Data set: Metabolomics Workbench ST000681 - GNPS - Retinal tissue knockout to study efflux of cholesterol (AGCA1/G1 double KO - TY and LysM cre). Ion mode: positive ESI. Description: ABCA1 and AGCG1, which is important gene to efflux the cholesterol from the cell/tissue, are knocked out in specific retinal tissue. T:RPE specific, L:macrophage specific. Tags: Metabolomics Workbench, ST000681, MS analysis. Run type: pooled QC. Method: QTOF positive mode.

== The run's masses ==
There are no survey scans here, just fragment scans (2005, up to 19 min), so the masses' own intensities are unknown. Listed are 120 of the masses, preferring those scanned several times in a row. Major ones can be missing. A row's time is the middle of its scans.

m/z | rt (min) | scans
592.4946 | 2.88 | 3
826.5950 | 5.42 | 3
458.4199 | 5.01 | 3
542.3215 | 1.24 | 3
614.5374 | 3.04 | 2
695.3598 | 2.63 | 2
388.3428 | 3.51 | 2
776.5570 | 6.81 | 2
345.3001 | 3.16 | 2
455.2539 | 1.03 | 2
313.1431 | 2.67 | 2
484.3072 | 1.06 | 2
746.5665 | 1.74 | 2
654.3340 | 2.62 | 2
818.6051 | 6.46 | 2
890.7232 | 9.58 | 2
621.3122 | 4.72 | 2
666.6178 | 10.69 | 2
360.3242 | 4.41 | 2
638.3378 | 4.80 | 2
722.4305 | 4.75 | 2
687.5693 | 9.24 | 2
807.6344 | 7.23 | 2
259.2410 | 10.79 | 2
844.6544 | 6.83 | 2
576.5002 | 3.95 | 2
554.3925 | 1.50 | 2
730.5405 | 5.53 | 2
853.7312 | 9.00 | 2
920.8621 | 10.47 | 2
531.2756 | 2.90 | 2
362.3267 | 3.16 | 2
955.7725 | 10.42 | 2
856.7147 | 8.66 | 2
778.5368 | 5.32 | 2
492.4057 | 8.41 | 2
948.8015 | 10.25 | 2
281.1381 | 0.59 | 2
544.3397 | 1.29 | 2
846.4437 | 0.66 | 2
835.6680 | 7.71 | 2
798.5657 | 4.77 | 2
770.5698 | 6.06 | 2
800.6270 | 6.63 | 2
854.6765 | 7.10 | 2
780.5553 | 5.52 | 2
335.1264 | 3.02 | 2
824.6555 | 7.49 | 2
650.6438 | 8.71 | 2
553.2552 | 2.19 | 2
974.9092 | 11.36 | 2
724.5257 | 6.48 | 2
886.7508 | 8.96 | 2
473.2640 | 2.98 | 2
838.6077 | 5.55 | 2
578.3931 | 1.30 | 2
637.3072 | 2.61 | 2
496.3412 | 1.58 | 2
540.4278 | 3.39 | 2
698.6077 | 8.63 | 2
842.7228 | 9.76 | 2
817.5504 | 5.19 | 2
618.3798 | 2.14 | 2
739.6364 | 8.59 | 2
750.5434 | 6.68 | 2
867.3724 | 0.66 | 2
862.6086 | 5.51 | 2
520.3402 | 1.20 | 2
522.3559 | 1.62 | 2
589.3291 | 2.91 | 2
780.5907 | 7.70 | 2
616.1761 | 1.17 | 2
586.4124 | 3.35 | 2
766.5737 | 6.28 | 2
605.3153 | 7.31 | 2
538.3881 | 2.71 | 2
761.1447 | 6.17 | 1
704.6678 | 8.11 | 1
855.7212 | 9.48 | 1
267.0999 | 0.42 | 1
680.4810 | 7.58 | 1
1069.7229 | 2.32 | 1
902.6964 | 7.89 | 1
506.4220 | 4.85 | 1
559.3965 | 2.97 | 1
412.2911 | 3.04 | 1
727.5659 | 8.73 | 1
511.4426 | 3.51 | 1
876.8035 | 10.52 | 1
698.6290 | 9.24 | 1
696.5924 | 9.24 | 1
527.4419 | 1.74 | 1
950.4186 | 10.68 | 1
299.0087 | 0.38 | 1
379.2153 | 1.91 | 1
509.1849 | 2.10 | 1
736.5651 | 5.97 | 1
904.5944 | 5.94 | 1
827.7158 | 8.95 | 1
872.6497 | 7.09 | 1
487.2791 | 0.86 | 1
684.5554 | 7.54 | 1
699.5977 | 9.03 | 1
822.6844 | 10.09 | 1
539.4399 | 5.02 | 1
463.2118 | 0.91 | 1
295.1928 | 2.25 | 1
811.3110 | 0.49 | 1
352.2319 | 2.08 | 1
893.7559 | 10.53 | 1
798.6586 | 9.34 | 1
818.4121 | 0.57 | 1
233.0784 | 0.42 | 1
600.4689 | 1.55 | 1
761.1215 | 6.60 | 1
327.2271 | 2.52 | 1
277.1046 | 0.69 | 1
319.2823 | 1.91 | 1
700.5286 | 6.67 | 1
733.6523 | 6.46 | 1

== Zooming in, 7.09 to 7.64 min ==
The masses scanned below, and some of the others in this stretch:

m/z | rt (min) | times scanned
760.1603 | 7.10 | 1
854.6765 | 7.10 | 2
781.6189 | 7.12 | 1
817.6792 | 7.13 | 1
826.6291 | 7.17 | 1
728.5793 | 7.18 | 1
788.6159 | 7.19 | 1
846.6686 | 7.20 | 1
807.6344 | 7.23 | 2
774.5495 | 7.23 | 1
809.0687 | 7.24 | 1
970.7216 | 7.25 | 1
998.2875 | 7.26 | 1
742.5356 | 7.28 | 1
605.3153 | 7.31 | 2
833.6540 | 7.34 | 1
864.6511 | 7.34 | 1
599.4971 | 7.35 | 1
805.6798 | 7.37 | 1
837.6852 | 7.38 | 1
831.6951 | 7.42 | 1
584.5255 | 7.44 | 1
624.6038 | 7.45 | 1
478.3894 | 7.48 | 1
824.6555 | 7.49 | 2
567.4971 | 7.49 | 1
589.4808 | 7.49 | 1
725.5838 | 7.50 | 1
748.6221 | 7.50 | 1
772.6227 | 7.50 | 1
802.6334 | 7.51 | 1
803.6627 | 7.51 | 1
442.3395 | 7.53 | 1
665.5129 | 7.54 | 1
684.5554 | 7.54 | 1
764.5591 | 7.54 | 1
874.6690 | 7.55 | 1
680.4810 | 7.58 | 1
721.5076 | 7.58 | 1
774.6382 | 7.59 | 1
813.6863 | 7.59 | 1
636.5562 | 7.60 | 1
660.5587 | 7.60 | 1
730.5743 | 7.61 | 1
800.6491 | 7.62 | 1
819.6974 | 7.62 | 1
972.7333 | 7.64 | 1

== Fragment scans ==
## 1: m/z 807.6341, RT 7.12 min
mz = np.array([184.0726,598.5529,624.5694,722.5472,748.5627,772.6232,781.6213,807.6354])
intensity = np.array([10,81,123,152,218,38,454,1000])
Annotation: The ion is C45H89N2NaO6P+. Estimated probability 0.92.
Fragment ions:
m/z 722.5472 C40H78NNaO6P+
m/z 748.5627 C42H80NNaO6P+
m/z 807.6354 C45H89N2NaO6P+ precursor

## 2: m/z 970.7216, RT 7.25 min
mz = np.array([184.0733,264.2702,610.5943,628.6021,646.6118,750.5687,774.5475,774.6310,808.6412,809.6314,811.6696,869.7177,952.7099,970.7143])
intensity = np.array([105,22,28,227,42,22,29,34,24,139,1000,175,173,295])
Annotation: Probably Hex2Cer 42:3;O2, C54H99NO13, as [M+H]+. Estimated probability 0.76.
Fragment ions:
m/z 628.6021 C42H78NO2+
m/z 646.6118 C42H80NO3+
m/z 811.6696 C48H91O9+
m/z 952.7099 C54H98NO12+
m/z 970.7143 C54H100NO13+ precursor

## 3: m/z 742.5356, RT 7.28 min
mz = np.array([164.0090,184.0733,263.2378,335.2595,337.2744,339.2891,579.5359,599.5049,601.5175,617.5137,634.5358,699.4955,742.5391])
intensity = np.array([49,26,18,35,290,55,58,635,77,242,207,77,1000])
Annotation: C39H78NNaO8P+; most likely C39H78NO8P as [M+Na]+. No structure assigned. Estimated probability 0.77.
Fragment ions:
m/z 164.0090 C2H8NNaO4P+
m/z 335.2595 C21H35O3+
m/z 337.2744 C21H37O3+
m/z 339.2891 C21H39O3+
m/z 579.5359 C37H71O4+
m/z 601.5175 C37H70NaO4+
m/z 699.4955 C37H73NaO8P+
m/z 742.5391 C39H78NNaO8P+ precursor

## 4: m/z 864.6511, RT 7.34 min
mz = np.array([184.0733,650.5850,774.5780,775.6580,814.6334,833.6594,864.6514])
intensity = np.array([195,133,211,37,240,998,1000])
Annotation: Best ion formula, uncertain: C50H91NO8P+.

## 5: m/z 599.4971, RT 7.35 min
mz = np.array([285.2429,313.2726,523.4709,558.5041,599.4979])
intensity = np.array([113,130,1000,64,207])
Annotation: Candidate ion formulas, none certain: C34H67N2O6+ 0.18. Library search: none.

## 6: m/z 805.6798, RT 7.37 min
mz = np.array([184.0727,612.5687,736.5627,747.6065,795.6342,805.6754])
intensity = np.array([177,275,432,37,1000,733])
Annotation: Best ion formula, uncertain: C45H94N2O7P+. Much of the strong signal is not assigned to this ion.

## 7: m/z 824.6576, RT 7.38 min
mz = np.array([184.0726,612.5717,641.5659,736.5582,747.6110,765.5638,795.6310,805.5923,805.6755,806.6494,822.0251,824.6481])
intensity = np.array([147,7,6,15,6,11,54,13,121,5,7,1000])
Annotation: Level 3: PC O-40:4 | C48H90NO7P | [M+H]+.
Fragment ions:
m/z 184.0726 C5H15NO4P+
m/z 612.5717 C41H74NO2+
m/z 824.6481 C48H91NO7P+ precursor

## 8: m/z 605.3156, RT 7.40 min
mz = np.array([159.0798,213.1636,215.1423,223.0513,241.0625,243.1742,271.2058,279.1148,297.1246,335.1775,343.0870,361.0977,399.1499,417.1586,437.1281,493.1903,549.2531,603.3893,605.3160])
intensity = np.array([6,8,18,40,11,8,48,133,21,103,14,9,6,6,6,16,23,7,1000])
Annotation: [M+H]+, C33H50O6P2, CC(C)(C)c1ccc(OP2OCC3(CO2)COP(Oc2ccc(C(C)(C)C)cc2C(C)(C)C)OC3)c(C(C)(C)C)c1, Bis (2,4-di-tert-butylphenyl) pentaerythritol diphosphite [level 2] Regioisomers cannot be ruled out by MS2.
Fragment ions:
m/z 159.0798 C11H11O+
m/z 213.1636 C16H21+
m/z 215.1423 C15H19O+
m/z 223.0513 C11H12O3P+
m/z 243.1742 C17H23O+
m/z 271.2058 C19H27O+
m/z 335.1775 C19H28O3P+
m/z 605.3160 C33H51O6P2+ precursor

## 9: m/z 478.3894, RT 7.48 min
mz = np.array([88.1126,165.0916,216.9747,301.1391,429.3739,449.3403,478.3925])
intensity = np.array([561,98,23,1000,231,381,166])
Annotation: Low-mass fragments fit 165.0916 C10H13O2+, 88.1126 C5H14N+. No formula scored well. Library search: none.

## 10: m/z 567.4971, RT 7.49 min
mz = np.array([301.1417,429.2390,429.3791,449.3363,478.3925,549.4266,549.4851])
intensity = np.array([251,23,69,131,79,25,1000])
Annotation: Losses from the precursor: H2O to 549.4851. Candidate ion formulas, none certain: C35H67O5+ 0.92. The first would be C35H66O5 as [M+H]+. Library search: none.

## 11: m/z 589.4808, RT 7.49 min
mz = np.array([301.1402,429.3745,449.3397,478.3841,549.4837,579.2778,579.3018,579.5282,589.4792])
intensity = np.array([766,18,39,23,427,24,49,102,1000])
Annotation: Best ion formula, uncertain: C35H66NaO5+. This scan alone may not settle the call.

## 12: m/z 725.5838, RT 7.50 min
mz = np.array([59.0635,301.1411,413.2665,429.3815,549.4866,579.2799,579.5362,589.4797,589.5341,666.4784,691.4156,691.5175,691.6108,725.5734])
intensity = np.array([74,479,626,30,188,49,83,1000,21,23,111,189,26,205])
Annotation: Best ion formula, uncertain: C45H77N2O5+. Another ion of the same compound would help confirm this. Estimated probability 0.71.
Fragment ions:
m/z 413.2665 C26H37O4+
m/z 549.4866 C35H65O4+
m/z 579.5362 C37H71O4+
m/z 589.4797 C37H65O5+
m/z 725.5734 C45H77N2O5+ precursor

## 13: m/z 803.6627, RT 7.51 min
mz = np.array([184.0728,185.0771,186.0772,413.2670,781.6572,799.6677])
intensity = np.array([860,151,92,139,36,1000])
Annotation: Best ion formula, uncertain: C45H92N2O7P+.

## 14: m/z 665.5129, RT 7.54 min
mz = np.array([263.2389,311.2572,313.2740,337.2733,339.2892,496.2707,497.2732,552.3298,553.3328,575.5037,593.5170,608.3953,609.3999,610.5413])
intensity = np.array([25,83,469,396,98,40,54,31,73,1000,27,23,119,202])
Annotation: Best ion formula, uncertain: C41H70NaO5+.
Fragment ions:
m/z 313.2740 C19H37O3+
m/z 337.2733 C21H37O3+
m/z 339.2892 C21H39O3+

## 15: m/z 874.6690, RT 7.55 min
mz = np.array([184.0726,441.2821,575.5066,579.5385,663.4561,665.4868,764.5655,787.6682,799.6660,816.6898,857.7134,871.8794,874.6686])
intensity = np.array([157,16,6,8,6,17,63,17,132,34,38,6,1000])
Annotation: Lipid: PC O-44:7 (C52H92NO7P, [M+H]+). Only the total of carbons and double bonds is known.
Fragment ions:
m/z 184.0726 C5H15NO4P+
m/z 665.4868 C39H70O6P+
m/z 874.6686 C52H93NO7P+ precursor

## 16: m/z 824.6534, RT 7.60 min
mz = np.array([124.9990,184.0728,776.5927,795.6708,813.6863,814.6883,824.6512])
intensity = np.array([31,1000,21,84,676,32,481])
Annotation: ether phosphatidylcholine; PC O-40:4; C48H90NO7P; [M+H]+.
Fragment ions:
m/z 184.0728 C5H15NO4P+
m/z 824.6512 C48H91NO7P+ precursor

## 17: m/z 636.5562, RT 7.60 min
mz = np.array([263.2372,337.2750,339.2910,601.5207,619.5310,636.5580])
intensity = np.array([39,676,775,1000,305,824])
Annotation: The ion is C39H74NO5+. Estimated probability 1.00. Class: Glycerolipids.
Fragment ions:
m/z 337.2750 C21H37O3+
m/z 601.5207 C39H69O4+
m/z 619.5310 C39H71O5+
m/z 636.5580 C39H74NO5+ precursor

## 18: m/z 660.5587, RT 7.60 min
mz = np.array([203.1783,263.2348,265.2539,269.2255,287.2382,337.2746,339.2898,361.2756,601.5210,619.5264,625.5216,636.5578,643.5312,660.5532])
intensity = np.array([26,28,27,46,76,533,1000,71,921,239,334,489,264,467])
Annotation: The ion is C41H74NO5+. Estimated probability 1.00.
Fragment ions:
m/z 269.2255 C20H29+
m/z 287.2382 C20H31O+
m/z 337.2746 C21H37O3+
m/z 339.2898 C21H39O3+
m/z 601.5210 C39H69O4+
m/z 619.5264 C39H71O5+
m/z 625.5216 C41H69O4+
m/z 643.5312 C41H71O5+
m/z 660.5532 C41H74NO5+ precursor

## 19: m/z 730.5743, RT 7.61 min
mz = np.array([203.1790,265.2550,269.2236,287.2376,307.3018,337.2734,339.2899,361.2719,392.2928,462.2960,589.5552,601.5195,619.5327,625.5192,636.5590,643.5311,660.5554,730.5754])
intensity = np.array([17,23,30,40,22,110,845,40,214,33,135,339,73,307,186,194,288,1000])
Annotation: C41H81NO7P+; most likely C41H80NO7P as [M+H]+. No structure assigned. Estimated probability 0.93.
Fragment ions:
m/z 287.2376 C20H31O+
m/z 337.2734 C21H37O3+
m/z 339.2899 C21H39O3+
m/z 361.2719 C23H37O3+
m/z 589.5552 C39H73O3+
m/z 601.5195 C39H69O4+
m/z 730.5754 C41H81NO7P+ precursor

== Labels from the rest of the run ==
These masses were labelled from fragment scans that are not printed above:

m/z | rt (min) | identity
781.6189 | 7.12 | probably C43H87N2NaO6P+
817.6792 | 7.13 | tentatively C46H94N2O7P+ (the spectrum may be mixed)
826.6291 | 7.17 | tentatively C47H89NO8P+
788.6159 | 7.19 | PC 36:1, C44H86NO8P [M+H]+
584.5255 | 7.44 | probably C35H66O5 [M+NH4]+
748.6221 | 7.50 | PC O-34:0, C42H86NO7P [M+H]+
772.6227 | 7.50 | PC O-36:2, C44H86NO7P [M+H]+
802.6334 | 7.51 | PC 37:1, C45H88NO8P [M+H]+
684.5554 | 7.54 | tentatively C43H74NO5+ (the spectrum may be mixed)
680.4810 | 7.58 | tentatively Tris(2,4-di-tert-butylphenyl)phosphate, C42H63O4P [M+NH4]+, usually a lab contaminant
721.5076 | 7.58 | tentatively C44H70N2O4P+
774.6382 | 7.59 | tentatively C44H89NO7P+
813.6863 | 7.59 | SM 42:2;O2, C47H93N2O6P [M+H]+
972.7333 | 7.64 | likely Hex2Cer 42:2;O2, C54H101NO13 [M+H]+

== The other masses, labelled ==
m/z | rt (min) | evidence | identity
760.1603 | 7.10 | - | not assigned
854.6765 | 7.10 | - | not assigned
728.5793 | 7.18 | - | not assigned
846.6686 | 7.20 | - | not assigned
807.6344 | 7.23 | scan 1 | C45H89N2NaO6P+
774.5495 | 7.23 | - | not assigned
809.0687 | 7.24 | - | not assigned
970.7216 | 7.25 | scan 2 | likely Hex2Cer 42:3;O2, C54H99NO13 [M+H]+
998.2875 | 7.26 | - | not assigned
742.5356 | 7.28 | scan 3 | probably C39H78NO8P [M+Na]+
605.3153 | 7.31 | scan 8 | putatively Bis (2,4-di-tert-butylphenyl) pentaerythritol diphosphite, C33H50O6P2 [M+H]+, usually a lab contaminant
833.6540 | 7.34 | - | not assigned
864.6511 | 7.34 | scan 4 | tentatively C50H91NO8P+
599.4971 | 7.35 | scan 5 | not assigned
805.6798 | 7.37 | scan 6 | tentatively C45H94N2O7P+ (the spectrum may be mixed)
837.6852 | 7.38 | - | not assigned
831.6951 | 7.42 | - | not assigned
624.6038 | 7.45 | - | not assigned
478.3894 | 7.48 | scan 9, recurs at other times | not assigned (perhaps background, or a peak's tail)
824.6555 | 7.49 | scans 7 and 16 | PC O-40:4, C48H90NO7P [M+H]+
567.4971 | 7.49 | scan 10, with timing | probably [M+H]+ of the molecule that gives 584.5255 (C35H66O5)
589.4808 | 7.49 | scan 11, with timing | probably [M+Na]+ of the molecule that gives 584.5255 (C35H66O5)
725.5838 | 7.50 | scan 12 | tentatively C45H77N2O5+
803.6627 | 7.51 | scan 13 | tentatively C45H92N2O7P+
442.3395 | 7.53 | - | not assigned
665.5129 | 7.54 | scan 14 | tentatively C41H70NaO5+
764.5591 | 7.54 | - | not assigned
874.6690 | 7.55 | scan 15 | PC O-44:7, C52H92NO7P [M+H]+
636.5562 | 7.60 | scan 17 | C39H74NO5+
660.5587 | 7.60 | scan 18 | C41H74NO5+
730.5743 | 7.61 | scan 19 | probably C41H80NO7P [M+H]+
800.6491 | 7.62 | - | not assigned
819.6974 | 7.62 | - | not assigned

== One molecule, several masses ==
- At 7.44 min, 3 masses probably come from one molecule, C35H66O5: 584.5255 [M+NH4]+, 567.4971 [M+H]+ and 589.4808 [M+Na]+.